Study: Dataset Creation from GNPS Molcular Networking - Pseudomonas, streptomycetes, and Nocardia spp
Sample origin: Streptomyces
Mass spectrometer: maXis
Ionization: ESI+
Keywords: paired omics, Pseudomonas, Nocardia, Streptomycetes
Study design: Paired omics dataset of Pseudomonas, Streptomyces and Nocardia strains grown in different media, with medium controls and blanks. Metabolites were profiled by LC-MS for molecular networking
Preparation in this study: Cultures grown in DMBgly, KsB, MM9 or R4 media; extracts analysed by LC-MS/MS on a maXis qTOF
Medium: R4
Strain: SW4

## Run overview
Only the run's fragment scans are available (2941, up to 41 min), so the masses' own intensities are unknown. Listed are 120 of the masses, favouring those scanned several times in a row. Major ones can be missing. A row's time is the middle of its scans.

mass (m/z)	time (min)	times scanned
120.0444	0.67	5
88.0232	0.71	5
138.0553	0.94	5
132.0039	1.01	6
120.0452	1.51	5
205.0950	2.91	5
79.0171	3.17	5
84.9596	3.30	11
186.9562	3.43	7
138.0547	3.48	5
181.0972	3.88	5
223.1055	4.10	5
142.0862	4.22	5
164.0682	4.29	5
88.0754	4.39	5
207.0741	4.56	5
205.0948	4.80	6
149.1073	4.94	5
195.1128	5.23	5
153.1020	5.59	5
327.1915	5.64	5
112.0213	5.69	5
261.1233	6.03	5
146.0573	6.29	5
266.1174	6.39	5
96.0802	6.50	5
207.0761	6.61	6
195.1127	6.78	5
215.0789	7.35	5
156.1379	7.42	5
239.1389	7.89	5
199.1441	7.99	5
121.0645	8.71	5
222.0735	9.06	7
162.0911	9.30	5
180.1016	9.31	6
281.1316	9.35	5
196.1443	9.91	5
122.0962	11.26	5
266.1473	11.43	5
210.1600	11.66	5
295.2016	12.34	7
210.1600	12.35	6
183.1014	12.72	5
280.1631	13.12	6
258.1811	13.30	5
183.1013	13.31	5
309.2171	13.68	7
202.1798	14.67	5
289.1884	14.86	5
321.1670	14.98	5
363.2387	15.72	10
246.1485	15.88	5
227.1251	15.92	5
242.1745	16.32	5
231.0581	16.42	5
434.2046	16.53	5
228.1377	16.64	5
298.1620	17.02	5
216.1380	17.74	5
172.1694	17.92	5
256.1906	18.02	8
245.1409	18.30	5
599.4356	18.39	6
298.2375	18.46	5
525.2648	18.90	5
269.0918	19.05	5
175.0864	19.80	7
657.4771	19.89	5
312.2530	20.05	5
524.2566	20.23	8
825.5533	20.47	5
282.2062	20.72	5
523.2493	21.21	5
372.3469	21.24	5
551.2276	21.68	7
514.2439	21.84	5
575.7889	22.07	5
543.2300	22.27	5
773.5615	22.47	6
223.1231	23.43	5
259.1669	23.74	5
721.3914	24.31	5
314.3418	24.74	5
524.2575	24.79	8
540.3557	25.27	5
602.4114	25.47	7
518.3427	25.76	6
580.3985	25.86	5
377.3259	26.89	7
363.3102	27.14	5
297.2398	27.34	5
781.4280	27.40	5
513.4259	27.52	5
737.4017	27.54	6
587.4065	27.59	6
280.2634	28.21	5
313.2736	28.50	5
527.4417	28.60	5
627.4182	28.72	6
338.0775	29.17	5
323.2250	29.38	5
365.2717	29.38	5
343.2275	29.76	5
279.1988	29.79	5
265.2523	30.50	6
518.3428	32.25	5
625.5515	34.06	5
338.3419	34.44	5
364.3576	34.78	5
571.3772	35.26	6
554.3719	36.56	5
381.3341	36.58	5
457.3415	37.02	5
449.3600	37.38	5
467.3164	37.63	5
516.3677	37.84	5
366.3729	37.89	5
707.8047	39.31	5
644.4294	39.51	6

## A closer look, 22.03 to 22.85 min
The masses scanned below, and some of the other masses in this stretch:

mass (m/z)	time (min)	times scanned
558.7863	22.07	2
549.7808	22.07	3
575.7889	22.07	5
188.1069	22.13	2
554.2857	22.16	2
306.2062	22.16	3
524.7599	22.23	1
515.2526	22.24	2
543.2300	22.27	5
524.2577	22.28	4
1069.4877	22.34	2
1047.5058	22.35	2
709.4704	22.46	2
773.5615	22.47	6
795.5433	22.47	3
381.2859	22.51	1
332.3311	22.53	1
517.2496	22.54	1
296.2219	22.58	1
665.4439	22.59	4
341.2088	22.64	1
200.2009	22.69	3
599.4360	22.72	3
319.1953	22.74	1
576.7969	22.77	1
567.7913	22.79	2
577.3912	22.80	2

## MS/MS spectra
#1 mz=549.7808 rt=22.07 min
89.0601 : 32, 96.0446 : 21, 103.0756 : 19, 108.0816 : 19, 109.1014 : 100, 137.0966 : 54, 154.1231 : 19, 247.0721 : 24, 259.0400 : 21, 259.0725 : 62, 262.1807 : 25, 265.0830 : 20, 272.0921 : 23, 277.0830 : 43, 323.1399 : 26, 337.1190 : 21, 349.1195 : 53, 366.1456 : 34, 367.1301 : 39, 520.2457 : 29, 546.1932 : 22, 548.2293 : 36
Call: Small ions: 154.1231 C9H16NO+, 137.0966 C9H13O+, 109.1014 C8H13+, 96.0446 C5H6NO+, 89.0601 C4H9O2+. Commonly read as 89.0601 (polyethylene glycol unit), though other structures fit.

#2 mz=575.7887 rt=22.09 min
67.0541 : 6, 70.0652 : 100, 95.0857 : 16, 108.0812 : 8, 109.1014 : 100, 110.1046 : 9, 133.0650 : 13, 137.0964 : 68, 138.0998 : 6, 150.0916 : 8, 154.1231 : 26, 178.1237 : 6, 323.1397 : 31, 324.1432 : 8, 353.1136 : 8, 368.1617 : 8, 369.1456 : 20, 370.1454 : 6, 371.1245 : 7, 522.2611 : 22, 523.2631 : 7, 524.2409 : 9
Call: Small ions: 154.1231 C9H16NO+, 137.0964 C9H13O+, 109.1014 C8H13+, 95.0857 C7H11+, 70.0652 C4H8N+. Commonly read as 70.0652 (proline immonium), though other structures fit.

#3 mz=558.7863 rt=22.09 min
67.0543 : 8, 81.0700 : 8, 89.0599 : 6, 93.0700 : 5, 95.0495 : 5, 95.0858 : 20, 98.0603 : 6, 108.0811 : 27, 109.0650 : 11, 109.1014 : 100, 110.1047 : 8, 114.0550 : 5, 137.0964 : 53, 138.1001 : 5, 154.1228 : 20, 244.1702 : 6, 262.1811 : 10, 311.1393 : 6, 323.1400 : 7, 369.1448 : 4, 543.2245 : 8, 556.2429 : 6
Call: Small ions: 154.1228 C9H16NO+, 137.0964 C9H13O+, 109.1014 C8H13+, 108.0811 C7H10N+, 95.0858 C7H11+.

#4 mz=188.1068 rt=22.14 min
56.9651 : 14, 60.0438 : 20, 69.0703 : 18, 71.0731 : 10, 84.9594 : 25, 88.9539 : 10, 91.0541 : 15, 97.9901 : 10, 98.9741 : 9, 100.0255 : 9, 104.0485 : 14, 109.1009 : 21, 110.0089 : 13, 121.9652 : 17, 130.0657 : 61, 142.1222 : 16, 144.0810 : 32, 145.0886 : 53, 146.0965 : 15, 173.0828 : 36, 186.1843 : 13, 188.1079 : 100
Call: Fragments: 144.0810 C10H10N+, 130.0657 C9H8N+, 60.0438 C2H6NO+. C12H14NO+; most likely C12H13NO as [M+H]+. No structure assigned. (p = 0.81).
Candidates, with the chance of each: 5-(5-methyl-2-furyl)-2,3-dihydro-1H-pyrrolizine, Cc1ccc(-c2ccc3n2CCC3)o1 as [M+H]+ 7% | 1-ethyl-6-methoxyquinolin-1-ium, CC[n+]1cccc2cc(OC)ccc21 as [M]+ 3% | something else 90%

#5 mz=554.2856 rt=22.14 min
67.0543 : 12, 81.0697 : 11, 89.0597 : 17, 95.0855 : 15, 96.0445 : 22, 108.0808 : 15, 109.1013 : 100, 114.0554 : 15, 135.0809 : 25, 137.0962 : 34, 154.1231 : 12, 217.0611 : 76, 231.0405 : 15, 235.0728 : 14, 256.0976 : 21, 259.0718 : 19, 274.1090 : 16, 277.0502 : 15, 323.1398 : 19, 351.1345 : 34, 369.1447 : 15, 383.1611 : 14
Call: Fragments: 217.0611 C11H9N2O3+, 109.1013 C8H13+. C30H40N3O7+; most likely C30H39N3O7 as [M+H]+. No structure assigned. (p = 0.83)

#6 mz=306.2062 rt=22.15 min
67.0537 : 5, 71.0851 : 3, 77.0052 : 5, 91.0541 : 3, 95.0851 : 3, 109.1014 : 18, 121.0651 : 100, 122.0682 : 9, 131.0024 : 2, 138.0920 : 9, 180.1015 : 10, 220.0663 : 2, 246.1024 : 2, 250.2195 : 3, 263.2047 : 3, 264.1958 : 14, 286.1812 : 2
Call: Assigned ions: 121.0651 C8H9O+, 109.1014 C8H13+. C18H28NO3+; most likely C18H27NO3 as [M+H]+. No structure assigned. (p = 0.91)

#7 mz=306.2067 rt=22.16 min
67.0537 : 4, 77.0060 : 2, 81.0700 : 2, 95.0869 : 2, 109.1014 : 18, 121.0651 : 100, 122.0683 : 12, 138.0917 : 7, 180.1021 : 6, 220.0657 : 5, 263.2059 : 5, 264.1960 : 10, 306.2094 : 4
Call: Assigned product ions: 138.0917 C8H12NO+, 121.0651 C8H9O+, 109.1014 C8H13+. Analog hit: FA 9:2;O amide of tyramine | [M+H]+ | delta +16.0313 | +CH4. That gives C18H27NO3 ([M+H]+). The link is tentative.

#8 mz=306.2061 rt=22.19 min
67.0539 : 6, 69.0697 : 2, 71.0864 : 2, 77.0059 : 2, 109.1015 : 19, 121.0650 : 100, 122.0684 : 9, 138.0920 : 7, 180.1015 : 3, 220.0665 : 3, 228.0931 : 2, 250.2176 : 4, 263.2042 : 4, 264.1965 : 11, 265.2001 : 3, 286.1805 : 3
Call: Fragments: 264.1965 C16H26NO2+, 138.0920 C8H12NO+, 121.0650 C8H9O+, 109.1015 C8H13+. C18H28NO3+; most likely C18H27NO3 as [M+H]+. No structure assigned. (p = 0.91)

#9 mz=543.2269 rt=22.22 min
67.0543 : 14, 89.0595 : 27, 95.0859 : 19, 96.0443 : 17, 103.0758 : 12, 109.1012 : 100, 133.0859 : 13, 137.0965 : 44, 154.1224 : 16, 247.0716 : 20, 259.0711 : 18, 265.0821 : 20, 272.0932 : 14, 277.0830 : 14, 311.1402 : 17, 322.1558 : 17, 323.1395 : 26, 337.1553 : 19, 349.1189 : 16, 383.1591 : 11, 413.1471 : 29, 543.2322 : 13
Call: Ranked ion formulas (unconfirmed): C27H35N4O6S+ 0.14. Small ions: 137.0965 C9H13O+, 109.1012 C8H13+, 96.0443 C5H6NO+, 95.0859 C7H11+, 89.0595 C4H9O2+. Commonly read as 89.0595 (polyethylene glycol unit), though other structures fit.

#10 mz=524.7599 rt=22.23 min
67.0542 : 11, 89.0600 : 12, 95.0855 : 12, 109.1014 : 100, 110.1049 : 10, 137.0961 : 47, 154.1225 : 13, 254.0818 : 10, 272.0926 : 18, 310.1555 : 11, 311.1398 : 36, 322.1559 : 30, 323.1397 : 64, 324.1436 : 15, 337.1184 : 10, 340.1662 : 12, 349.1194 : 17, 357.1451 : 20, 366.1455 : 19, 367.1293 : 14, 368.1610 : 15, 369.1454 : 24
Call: Small ions: 137.0961 C9H13O+, 109.1014 C8H13+, 95.0855 C7H11+, 89.0600 C4H9O2+, 67.0542 C5H7+.

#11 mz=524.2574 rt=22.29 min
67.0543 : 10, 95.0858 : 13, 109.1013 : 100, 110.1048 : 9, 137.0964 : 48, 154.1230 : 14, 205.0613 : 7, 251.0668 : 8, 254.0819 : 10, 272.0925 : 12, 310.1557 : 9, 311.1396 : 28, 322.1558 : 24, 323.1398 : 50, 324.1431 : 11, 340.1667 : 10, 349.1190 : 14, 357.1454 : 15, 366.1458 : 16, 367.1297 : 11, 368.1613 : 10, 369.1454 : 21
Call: Small ions: 154.1230 C9H16NO+, 137.0964 C9H13O+, 109.1013 C8H13+, 95.0858 C7H11+, 67.0543 C5H7+.

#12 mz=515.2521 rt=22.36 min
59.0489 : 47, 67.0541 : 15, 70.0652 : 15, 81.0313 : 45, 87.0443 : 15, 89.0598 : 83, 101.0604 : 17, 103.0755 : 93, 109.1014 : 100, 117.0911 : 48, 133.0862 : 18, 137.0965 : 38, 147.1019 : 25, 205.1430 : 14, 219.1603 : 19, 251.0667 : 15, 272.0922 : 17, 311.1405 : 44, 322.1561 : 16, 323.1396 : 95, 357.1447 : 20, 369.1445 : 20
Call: Small ions: 117.0911 C6H13O2+, 109.1014 C8H13+, 103.0755 C5H11O2+, 89.0598 C4H9O2+, 59.0489 C3H7O+. Commonly read as 89.0598 (polyethylene glycol unit), though other structures fit.

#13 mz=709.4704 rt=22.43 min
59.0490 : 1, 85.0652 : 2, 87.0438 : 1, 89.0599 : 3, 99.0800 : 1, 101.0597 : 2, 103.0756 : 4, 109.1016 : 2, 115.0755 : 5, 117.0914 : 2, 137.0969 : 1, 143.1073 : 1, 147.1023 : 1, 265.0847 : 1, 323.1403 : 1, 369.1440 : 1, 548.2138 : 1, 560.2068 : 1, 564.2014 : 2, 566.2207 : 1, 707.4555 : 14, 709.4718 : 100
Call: Small ions: 117.0914 C6H13O2+, 115.0755 C6H11O2+, 103.0756 C5H11O2+, 101.0597 C5H9O2+, 89.0599 C4H9O2+. Commonly read as 89.0599 (polyethylene glycol unit), though other structures fit.

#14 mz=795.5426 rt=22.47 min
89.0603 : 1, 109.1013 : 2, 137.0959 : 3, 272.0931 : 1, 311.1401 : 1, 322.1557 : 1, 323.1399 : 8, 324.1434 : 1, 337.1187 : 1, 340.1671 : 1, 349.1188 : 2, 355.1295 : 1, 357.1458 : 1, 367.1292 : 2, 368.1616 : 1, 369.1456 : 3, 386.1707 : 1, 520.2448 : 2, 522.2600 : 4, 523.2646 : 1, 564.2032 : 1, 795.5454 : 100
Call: Tentative composition C39H80NaO14+. Another ion of the same compound would help confirm this.

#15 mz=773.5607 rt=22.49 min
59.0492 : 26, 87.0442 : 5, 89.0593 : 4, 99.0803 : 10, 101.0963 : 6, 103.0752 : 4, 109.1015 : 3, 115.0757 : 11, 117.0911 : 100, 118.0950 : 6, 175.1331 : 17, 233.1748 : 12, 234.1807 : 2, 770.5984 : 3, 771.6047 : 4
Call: Fragment formulas: 233.1748 C12H25O4+, 175.1331 C9H19O3+, 117.0911 C6H13O2+, 59.0492 C3H7O+. [M+H]+ of C39H80O14; best candidate, uncertain: CC(O)COC(C)COC(C)COC(C)COC(C)COC(C)COC(C)COC(C)COC(C)COC(C)COC(C)COC(C)COC(C)CO. (p = 0.61).
Candidates for C39H80O14 [M+H]+, with the chance of each: CC(O)COC(C)COC(C)COC(C)COC(C)COC(C)COC(C)COC(C)COC(C)COC(C)COC(C)COC(C)COC(C)CO 61% | something else 39%

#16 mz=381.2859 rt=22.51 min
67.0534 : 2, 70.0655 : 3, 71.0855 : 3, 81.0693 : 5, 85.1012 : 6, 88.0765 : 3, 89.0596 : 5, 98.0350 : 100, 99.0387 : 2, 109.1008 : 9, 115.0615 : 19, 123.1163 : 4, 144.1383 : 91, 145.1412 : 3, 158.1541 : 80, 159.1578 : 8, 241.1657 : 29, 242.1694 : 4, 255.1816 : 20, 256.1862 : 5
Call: Ranked ion formulas (unconfirmed): C20H37N4O3+ 0.42. Small ions: 158.1541 C9H20NO+, 144.1383 C8H18NO+, 109.1008 C8H13+, 98.0350 C3H4N3O+, 85.1012 C6H13+.

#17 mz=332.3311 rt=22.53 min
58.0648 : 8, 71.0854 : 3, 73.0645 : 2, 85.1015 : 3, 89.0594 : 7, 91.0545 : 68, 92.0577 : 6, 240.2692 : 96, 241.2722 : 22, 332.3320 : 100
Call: Assigned product ions: 240.2692 C16H34N+, 91.0545 C7H7+, 58.0648 C3H8N+. Benzyl-dimethyl-tetradecylammonium, CCCCCCCCCCCCCC[N+](C)(C)Cc1ccccc1 or a close isomer (C23H42N, [M]+). (p = 0.93)

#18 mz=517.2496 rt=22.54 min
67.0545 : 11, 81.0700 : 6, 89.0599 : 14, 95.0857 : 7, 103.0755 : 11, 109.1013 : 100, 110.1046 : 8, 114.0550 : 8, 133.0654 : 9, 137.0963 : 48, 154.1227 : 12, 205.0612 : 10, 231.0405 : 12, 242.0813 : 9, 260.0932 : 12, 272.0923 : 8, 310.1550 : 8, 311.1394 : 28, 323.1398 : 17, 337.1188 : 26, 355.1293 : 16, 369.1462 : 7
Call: Small ions: 154.1227 C9H16NO+, 137.0963 C9H13O+, 109.1013 C8H13+, 103.0755 C5H11O2+, 89.0599 C4H9O2+.

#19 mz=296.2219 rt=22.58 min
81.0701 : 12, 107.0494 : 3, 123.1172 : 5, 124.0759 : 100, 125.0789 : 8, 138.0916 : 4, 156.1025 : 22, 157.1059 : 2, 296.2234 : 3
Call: Assigned product ions: 156.1025 C8H14NO2+, 124.0759 C7H10NO+, 81.0701 C6H9+. C17H30NO3+; most likely C17H29NO3 as [M+H]+. No structure assigned. (p = 0.79)

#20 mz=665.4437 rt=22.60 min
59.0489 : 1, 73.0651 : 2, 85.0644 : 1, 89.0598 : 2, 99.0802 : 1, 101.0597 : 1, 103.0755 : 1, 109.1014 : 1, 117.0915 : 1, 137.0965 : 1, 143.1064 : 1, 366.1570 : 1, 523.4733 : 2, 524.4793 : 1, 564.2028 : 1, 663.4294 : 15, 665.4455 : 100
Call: Ranked ion formulas (unconfirmed): C38H65O7S+ 0.09. Small ions: 109.1014 C8H13+, 103.0755 C5H11O2+, 101.0597 C5H9O2+, 89.0598 C4H9O2+, 73.0651 C4H9O+.

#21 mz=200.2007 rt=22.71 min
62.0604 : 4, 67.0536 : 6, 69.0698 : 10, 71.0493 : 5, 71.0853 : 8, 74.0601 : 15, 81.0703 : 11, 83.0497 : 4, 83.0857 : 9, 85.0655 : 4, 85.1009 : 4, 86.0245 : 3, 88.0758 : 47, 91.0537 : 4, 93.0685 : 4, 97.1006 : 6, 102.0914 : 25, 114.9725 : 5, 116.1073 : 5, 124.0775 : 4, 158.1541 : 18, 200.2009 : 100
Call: Peaks explained: 158.1541 C9H20NO+, 102.0914 C5H12NO+, 88.0758 C4H10NO+, 81.0703 C6H9+, 74.0601 C3H8NO+, 69.0698 C5H9+. C12H26NO+; most likely C12H25NO as [M+H]+. No structure assigned. (p = 1.00).
Candidates for C12H25NO [M+H]+, with the chance of each: Dodecanamide, CCCCCCCCCCCC(N)=O 26% | something else 74%

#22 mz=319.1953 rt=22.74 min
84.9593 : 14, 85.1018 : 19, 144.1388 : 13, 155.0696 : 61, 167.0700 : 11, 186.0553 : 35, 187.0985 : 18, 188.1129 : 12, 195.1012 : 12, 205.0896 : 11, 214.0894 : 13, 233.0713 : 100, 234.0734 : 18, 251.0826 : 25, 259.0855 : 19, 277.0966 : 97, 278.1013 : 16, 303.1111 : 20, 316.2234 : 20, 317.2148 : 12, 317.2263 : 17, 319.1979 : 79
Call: Small ions: 85.1018 C6H13+.

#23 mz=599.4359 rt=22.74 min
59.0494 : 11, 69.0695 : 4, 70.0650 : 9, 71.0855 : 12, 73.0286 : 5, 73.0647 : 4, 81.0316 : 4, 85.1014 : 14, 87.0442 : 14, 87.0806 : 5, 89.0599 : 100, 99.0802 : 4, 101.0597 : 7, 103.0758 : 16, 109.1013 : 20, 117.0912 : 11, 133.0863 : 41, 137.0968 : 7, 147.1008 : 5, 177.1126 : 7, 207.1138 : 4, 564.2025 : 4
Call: Tentatively PPG (10), CC(O)COC(C)COC(C)COC(C)COC(C)COC(C)COC(C)COC(C)COC(C)COC(C)CO or a related isomer (C30H62O11, [M+H]+). This spectrum alone may not be enough to confirm it. (p = 0.55).
Candidates for C30H62O11 [M+H]+, with the chance of each: PPG (10), CC(O)COC(C)COC(C)COC(C)COC(C)COC(C)COC(C)COC(C)COC(C)COC(C)CO 32% | CC(O)COC(C)COC(C)COC(C)COC(C)COCC(C)OCC(C)OCC(C)OCC(C)OCC(C)O 6% | something else 62%

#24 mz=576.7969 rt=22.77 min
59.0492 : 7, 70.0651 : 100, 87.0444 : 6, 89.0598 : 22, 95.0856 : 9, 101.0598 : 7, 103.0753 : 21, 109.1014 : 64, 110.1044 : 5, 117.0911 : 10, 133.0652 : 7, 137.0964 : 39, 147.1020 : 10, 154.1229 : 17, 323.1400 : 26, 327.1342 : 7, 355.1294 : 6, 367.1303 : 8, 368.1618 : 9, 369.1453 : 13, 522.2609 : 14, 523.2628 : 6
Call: Small ions: 137.0964 C9H13O+, 109.1014 C8H13+, 103.0753 C5H11O2+, 89.0598 C4H9O2+, 70.0651 C4H8N+. Commonly read as 89.0598 (polyethylene glycol unit), 70.0651 (proline immonium), though other structures fit.

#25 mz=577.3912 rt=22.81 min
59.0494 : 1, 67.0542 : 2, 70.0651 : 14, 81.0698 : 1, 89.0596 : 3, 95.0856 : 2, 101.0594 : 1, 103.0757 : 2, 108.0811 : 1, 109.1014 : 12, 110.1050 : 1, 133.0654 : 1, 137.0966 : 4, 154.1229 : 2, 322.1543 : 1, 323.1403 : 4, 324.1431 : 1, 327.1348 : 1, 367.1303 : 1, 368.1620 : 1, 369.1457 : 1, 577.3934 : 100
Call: Small ions: 137.0966 C9H13O+, 109.1014 C8H13+, 103.0757 C5H11O2+, 89.0596 C4H9O2+, 70.0651 C4H8N+. Commonly read as 89.0596 (polyethylene glycol unit), 70.0651 (proline immonium), though other structures fit.

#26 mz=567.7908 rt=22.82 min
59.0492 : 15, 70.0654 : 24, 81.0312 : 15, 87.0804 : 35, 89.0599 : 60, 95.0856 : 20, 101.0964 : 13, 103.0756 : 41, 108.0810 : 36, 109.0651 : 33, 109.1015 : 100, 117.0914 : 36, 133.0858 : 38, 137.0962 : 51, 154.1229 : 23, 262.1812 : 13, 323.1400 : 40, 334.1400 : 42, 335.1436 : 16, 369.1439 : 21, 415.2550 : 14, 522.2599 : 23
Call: Small ions: 137.0962 C9H13O+, 133.0858 C6H13O3+, 109.1015 C8H13+, 103.0756 C5H11O2+, 89.0599 C4H9O2+. Commonly read as 133.0858 (polyethylene glycol unit), 89.0599 (polyethylene glycol unit), though other structures fit.

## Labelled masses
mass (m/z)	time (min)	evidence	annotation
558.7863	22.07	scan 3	not assigned
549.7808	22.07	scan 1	not assigned
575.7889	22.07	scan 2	not assigned
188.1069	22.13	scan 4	probably C12H13NO [M+H]+
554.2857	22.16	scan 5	probably C30H39N3O7 [M+H]+
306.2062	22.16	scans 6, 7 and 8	probably C18H27NO3 [M+H]+
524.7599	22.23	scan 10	not assigned
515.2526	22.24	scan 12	not assigned
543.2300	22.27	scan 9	not assigned
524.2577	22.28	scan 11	not assigned
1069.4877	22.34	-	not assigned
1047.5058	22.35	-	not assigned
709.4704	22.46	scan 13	not assigned
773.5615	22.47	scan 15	tentatively CC(O)COC(C)COC(C)COC(C)COC(C)COC(C)COC(C)COC(C)COC(C)COC(C)COC(C)COC(C)COC(C)CO, C39H80O14 [M+H]+, usually a lab contaminant
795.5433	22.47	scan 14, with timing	probably [M+Na]+ of the molecule that gives 773.5615 (C39H80O14), usually a lab contaminant
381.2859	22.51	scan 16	not assigned
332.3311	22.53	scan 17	Benzyl-dimethyl-tetradecylammonium or an isomer, C23H42N [M]+, usually a lab contaminant
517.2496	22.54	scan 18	not assigned
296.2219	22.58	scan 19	probably C17H29NO3 [M+H]+
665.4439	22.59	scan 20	not assigned
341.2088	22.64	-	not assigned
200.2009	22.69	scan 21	probably C12H25NO [M+H]+
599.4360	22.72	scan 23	tentatively PPG (10) or an isomer, C30H62O11 [M+H]+, usually a lab contaminant
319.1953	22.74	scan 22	not assigned
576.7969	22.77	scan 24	not assigned
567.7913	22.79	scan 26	not assigned
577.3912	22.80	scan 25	not assigned

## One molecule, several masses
- At 22.47 min, 2 masses probably come from one molecule, tentatively CC(O)COC(C)COC(C)COC(C)COC(C)COC(C)COC(C)COC(C)COC(C)COC(C)COC(C)COC(C)COC(C)CO (C39H80O14), usually a lab contaminant: 773.5615 [M+H]+ and 795.5433 [M+Na]+.